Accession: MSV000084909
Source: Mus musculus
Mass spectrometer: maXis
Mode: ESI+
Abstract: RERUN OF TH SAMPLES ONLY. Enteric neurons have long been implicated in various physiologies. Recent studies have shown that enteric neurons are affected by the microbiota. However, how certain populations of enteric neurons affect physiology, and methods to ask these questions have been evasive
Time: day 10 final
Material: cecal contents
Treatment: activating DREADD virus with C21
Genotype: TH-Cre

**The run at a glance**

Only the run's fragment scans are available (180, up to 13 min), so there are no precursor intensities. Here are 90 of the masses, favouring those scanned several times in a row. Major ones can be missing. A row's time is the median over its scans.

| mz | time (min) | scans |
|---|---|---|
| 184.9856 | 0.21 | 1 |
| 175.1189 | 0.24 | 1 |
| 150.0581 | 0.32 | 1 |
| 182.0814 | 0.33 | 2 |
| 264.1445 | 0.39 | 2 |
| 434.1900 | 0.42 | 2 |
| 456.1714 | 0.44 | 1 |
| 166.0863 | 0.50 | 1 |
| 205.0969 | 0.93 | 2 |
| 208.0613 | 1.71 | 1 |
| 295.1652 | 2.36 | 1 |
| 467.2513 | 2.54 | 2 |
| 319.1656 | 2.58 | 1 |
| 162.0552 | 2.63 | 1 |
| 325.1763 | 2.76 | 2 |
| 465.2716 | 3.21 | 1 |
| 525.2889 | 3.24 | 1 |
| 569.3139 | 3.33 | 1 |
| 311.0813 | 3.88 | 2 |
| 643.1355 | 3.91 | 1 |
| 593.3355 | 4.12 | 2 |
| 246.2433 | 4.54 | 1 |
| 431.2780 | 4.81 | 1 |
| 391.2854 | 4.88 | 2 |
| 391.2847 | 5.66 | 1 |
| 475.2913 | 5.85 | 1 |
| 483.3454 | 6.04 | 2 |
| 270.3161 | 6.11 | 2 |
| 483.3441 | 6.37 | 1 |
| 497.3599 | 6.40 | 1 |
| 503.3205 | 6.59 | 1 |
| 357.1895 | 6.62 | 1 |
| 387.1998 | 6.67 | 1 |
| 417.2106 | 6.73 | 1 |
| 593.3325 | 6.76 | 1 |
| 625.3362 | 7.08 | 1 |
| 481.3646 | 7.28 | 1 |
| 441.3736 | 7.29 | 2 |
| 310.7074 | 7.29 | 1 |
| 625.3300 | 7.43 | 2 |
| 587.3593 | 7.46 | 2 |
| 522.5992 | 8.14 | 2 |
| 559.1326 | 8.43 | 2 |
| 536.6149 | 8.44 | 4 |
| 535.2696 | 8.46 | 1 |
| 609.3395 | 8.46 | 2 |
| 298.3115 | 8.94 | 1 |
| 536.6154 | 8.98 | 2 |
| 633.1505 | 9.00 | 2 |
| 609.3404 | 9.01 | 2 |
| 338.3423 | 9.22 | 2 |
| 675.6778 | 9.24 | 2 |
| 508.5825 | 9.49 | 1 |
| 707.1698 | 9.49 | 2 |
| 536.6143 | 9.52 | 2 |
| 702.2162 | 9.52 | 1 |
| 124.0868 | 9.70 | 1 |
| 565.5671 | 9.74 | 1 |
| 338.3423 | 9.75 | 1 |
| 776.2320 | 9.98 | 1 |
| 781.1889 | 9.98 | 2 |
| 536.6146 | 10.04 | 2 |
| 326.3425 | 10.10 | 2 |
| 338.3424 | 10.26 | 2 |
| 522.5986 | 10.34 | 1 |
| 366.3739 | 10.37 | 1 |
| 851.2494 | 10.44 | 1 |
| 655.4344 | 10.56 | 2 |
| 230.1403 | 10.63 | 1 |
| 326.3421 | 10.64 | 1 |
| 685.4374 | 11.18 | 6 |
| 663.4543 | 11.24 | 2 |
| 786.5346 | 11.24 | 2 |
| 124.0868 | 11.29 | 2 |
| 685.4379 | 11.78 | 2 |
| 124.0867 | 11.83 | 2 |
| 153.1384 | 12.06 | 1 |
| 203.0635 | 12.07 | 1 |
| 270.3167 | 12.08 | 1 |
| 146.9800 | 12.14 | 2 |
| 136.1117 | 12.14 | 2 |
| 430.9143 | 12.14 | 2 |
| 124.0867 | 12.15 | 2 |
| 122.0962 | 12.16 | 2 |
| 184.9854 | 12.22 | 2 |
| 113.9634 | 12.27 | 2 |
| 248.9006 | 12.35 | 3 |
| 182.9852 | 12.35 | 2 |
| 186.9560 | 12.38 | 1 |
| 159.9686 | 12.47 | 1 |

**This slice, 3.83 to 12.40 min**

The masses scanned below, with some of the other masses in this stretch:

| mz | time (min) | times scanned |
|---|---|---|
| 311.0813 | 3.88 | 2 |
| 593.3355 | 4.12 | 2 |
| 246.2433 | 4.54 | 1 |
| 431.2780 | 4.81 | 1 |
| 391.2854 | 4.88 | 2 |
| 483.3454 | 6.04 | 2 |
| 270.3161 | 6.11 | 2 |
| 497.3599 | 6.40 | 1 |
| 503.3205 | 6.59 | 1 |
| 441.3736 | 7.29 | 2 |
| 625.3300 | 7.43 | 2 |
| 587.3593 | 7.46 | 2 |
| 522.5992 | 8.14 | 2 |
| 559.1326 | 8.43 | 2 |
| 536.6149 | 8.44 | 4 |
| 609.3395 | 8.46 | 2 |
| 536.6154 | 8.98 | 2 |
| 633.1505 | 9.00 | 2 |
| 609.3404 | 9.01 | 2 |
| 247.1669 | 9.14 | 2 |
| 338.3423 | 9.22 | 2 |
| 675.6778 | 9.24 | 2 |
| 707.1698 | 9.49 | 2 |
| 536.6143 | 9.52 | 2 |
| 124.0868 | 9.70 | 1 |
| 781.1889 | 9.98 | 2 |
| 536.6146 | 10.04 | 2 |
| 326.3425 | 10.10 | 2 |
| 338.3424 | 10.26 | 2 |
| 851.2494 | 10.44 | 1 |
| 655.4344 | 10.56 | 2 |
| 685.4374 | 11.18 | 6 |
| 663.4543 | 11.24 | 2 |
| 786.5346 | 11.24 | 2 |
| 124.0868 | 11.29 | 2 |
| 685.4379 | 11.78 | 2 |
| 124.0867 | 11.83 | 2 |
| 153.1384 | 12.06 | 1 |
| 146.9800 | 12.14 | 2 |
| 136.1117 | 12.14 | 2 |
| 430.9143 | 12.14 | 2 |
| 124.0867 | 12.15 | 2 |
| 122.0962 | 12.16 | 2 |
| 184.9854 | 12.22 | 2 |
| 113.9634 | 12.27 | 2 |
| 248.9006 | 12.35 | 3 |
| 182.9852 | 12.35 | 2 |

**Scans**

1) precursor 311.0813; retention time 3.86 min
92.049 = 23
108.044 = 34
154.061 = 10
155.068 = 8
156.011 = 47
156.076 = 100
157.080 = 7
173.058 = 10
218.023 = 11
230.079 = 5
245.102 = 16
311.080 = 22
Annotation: [M+H]+ of C12H14N4O4S, probably Sulfadimethoxine, COc1cc(NS(=O)(=O)c2ccc(N)cc2)nc(OC)n1. Estimated probability 0.79.
Fragment ions:
  92.049 = C6H6N+ (piece *c1ccc(N)cc1)
  108.044 = C6H6NO+
  154.061 = C6H8N3O2+ (piece *Nc1cc(OC)nc(OC)n1)
  156.011 = C6H6NO2S+ (piece *S(=O)(=O)c1ccc(N)cc1)
  156.076 = C6H10N3O2+ (piece *Nc1cc(OC)nc(OC)n1)
  218.023 = C6H8N3O4S+ (piece *S(=O)(=O)Nc1cc(OC)nc(OC)n1)
  245.102 = C12H13N4O2+ (loss of H2O2S)
  311.080 = precursor
Candidates for C12H14N4O4S [M+H]+, with the chance of each:
  Sulfadimethoxine, COc1cc(NS(=O)(=O)c2ccc(N)cc2)nc(OC)n1: 0.79
  sulphamoprine, COc1cc(OC)nc(NS(=O)(=O)c2ccc(N)cc2)n1: 0.09
  Sulfadoxine, COc1ncnc(NS(=O)(=O)c2ccc(N)cc2)c1OC: 0.05
  something else: 0.07

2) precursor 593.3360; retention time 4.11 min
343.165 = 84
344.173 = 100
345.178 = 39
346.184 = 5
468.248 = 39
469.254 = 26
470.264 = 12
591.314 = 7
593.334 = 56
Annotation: C33H45N4O6+; most likely C33H44N4O6 as [M+H]+. No structure assigned. Estimated probability 0.88.
Fragment ions:
  343.165 = C19H23N2O4+
  344.173 = C19H24N2O4+•
  468.248 = C26H34N3O5+
  469.254 = C28H37O6+
  470.264 = C26H36N3O5+
  593.334 = precursor
Candidates for C33H44N4O6 [M+H]+, with the chance of each:
  CCC1=C(C)C(=O)NC1CC1=NC(=Cc2[nH]c(CC3NC(=O)C(CC)C3C)c(C)c2CCC(=O)O)C(CCC(=O)O)=C1C (in silico): 0.12
  CCC=C(C)C(Cc1[nH]c(C=C2N=C(CC3NC(=O)C(C)=C3CC)C(C)=C2CCC(=O)O)c(CCC(=O)O)c1C)NC=O: 0.04
  something else: 0.84

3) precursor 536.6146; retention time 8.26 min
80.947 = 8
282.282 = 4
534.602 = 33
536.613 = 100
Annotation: Tentative composition C37H78N+.

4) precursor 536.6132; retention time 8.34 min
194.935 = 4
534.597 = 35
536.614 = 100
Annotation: Tentative composition C37H78N+. A better scan would help confirm this.

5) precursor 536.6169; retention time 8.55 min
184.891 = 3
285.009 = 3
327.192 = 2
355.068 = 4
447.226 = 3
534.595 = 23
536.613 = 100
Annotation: Tentative composition C37H78N+. A better scan would help confirm this.

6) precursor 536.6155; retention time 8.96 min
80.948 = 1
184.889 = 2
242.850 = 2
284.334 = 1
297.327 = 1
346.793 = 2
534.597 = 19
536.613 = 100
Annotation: Tentative composition C37H78N+.

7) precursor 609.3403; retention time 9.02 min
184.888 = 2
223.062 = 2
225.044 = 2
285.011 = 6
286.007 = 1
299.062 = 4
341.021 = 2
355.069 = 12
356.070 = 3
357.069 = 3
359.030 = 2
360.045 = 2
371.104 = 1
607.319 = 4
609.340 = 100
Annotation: Likely siloxane background ion. Estimated probability 0.95.

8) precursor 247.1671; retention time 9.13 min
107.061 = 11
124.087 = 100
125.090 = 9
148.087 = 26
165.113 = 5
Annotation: Tentative composition C12H19N6+. Estimated probability 0.74.
Fragment ions:
  107.061 = C6H7N2+
  124.087 = C6H10N3+
  148.087 = C8H10N3+ (loss of C4H9N3)
  165.113 = C8H13N4+ (loss of C4H6N2)

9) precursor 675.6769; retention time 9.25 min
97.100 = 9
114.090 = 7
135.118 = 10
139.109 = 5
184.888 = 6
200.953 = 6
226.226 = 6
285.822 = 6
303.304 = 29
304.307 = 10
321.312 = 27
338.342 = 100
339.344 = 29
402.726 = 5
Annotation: The ion is C44H87N2O2+. A better scan would help confirm this. Estimated probability 0.97.
Fragment ions:
  303.304 = C22H39+
  338.342 = C22H44NO+

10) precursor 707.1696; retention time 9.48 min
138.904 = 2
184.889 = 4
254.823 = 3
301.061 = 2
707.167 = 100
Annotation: Likely siloxane background ion. A better scan would help confirm this. Estimated probability 0.93.

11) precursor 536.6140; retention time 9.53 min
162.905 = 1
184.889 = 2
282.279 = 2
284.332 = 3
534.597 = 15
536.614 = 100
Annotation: The ion is C37H78N+.

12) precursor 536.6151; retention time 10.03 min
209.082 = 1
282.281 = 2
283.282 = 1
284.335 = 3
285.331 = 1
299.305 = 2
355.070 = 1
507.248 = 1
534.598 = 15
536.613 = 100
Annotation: Tentative composition C37H78N+. A better scan would help confirm this.

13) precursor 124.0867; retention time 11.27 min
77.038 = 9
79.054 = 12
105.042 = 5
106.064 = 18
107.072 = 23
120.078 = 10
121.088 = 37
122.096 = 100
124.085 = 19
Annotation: Tentative composition C6H10N3+. The call may need more than this one scan. Much of the strong signal is not assigned to this ion.

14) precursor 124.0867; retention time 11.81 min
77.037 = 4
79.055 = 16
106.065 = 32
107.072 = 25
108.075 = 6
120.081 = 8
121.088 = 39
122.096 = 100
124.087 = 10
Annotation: Tentative composition C6H10N3+. A better scan would help confirm this. Much of the strong signal is not assigned to this ion.

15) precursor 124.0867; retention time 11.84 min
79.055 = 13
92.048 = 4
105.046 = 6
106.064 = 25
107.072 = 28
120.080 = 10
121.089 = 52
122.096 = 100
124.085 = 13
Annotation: Tentative composition C6H10N3+. A better scan would help confirm this. Much of the strong signal is not assigned to this ion.

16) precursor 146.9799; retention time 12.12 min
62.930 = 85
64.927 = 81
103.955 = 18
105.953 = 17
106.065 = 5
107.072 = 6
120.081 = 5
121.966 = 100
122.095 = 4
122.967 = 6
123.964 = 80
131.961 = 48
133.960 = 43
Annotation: Likely inorganic or metal-containing ion. Estimated probability 0.80.

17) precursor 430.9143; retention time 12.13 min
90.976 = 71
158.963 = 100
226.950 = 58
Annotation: Likely salt cluster ion. Estimated probability 0.84.

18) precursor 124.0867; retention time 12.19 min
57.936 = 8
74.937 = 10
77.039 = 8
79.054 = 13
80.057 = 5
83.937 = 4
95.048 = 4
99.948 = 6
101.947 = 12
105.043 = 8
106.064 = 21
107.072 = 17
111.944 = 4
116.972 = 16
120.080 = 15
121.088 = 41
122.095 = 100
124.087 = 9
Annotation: Tentative composition C6H10N3+. A better scan would help confirm this. Much of the strong signal is not assigned to this ion.

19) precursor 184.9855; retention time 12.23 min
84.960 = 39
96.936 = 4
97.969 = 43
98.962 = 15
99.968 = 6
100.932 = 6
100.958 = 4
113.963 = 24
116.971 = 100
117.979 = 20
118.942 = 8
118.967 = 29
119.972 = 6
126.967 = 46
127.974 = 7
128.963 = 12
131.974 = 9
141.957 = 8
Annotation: Likely inorganic or metal-containing ion. Estimated probability 0.80.

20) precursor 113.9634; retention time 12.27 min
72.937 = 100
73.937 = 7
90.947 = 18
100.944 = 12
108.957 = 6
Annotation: Likely inorganic or metal-containing ion. Estimated probability 0.80.

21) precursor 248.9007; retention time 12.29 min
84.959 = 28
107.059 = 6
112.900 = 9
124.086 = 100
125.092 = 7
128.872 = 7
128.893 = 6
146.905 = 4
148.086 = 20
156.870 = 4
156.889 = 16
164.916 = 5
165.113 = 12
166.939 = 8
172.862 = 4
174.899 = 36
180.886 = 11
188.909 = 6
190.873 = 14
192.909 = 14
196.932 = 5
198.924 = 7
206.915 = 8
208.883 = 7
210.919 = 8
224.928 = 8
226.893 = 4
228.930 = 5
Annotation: Likely inorganic or metal-containing ion. Estimated probability 0.80.

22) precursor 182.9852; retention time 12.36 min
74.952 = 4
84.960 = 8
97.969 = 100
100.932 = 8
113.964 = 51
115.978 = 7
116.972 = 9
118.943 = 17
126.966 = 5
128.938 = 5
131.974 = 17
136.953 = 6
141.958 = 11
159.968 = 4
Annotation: Likely inorganic or metal-containing ion. Estimated probability 0.80.

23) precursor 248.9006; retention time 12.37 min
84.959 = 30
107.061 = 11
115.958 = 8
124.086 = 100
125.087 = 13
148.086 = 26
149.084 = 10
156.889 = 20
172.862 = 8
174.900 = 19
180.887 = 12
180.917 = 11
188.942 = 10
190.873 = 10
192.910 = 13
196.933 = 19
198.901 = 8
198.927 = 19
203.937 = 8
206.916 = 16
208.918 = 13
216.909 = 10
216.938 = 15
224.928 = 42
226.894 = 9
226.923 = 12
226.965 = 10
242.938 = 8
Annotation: Likely inorganic or metal-containing ion. Estimated probability 0.80.

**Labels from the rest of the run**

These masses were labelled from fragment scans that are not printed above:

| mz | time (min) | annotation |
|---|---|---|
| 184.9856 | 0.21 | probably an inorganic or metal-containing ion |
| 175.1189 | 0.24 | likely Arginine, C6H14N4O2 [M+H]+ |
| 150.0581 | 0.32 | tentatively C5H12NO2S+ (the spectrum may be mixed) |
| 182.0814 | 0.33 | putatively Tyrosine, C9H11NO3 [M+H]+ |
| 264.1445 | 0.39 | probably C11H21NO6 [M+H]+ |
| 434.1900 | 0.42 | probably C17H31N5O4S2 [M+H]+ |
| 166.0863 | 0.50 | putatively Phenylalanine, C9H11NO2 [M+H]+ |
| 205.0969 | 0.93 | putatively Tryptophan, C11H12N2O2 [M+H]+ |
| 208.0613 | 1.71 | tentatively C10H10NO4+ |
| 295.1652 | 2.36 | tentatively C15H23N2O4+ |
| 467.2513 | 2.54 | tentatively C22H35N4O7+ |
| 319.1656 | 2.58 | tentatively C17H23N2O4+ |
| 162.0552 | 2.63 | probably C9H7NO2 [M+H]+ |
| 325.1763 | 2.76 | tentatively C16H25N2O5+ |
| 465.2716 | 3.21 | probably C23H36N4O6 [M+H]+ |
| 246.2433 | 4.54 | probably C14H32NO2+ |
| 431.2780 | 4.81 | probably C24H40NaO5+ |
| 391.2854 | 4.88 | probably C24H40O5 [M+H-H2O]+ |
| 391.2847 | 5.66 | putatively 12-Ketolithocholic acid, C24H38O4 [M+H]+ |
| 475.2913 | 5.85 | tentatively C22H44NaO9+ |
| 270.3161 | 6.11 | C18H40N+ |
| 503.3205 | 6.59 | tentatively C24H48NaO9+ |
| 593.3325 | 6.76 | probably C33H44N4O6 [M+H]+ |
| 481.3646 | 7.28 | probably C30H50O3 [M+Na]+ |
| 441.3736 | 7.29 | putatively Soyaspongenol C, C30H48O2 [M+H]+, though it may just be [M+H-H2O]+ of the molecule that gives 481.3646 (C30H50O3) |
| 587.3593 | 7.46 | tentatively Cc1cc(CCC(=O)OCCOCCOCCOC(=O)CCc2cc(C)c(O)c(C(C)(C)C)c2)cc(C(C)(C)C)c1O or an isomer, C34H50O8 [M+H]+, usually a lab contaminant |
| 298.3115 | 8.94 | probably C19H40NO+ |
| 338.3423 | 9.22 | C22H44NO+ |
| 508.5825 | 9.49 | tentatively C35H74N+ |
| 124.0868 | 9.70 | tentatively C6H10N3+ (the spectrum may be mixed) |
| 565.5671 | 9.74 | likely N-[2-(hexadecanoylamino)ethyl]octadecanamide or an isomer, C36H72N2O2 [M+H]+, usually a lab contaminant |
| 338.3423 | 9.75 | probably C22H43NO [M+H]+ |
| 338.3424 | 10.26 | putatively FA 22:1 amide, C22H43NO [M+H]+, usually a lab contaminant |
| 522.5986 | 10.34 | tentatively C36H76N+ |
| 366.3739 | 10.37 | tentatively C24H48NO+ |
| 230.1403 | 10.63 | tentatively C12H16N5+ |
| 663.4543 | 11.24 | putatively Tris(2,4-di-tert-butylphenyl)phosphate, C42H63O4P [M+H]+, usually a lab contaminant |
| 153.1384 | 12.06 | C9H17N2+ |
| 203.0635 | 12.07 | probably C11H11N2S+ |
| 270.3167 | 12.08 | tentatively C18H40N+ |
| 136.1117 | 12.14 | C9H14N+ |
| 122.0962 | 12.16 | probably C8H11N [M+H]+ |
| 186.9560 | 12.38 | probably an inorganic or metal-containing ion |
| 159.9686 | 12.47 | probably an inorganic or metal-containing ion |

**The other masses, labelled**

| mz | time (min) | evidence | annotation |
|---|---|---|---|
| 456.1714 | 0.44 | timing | probably [M+Na]+ of the molecule that gives 434.1900 (C17H31N5O4S2) |
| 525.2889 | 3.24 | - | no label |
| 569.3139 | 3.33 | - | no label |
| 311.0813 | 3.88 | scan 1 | likely Sulfadimethoxine, C12H14N4O4S [M+H]+, often an added standard |
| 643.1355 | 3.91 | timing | probably [2M+Na]+ of the molecule that gives 311.0813 (likely Sulfadimethoxine), often an added standard |
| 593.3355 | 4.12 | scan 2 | probably C33H44N4O6 [M+H]+ |
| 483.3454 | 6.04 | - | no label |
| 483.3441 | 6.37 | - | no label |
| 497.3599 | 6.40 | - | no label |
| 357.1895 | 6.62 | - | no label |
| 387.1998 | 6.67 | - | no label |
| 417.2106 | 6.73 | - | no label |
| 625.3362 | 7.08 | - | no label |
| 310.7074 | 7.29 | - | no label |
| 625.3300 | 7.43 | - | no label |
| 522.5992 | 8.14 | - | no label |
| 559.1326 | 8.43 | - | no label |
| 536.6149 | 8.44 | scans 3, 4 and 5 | tentatively C37H78N+ |
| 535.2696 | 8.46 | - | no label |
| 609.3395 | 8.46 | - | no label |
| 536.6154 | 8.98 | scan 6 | tentatively C37H78N+ |
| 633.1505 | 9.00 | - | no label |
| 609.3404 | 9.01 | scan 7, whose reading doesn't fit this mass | no label |
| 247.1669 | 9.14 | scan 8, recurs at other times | tentatively C12H19N6+ (perhaps background, or a peak's tail) |
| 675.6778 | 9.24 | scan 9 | probably C44H87N2O2+ |
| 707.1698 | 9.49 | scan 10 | probably a siloxane background ion |
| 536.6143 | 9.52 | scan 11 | probably C37H78N+ |
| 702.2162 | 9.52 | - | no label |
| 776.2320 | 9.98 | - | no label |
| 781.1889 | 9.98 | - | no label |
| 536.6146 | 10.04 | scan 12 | tentatively C37H78N+ |
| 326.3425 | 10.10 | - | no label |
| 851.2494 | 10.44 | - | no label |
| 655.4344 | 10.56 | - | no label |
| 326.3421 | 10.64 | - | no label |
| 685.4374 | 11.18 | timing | probably [M+Na]+ of the molecule that gives 663.4543 (putatively Tris(2,4-di-tert-butylphenyl)phosphate), usually a lab contaminant |
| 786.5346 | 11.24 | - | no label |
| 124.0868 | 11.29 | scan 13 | tentatively C6H10N3+ (the spectrum may be mixed) |
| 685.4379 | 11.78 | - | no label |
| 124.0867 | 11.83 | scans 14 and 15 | tentatively C6H10N3+ (the spectrum may be mixed) |
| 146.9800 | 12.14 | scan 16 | probably an inorganic or metal-containing ion |
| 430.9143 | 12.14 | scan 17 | probably a salt cluster ion |
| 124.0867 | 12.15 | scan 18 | tentatively C6H10N3+ (the spectrum may be mixed) |
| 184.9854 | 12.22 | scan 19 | probably an inorganic or metal-containing ion |
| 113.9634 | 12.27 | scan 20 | probably an inorganic or metal-containing ion |
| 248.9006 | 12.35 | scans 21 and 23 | probably an inorganic or metal-containing ion |
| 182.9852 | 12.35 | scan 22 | probably an inorganic or metal-containing ion |

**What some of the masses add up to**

- At 0.42 min, 2 masses probably come from one molecule, C17H31N5O4S2: 434.1900 [M+H]+ and 456.1714 [M+Na]+.
- At 3.88 min, 2 masses probably come from one molecule, likely Sulfadimethoxine (C12H14N4O4S), often an added standard: 311.0813 [M+H]+ and 643.1355 [2M+Na]+.
- At 11.24 min, 2 masses probably come from one molecule, putatively Tris(2,4-di-tert-butylphenyl)phosphate (C42H63O4P), usually a lab contaminant: 663.4543 [M+H]+ and 685.4374 [M+Na]+.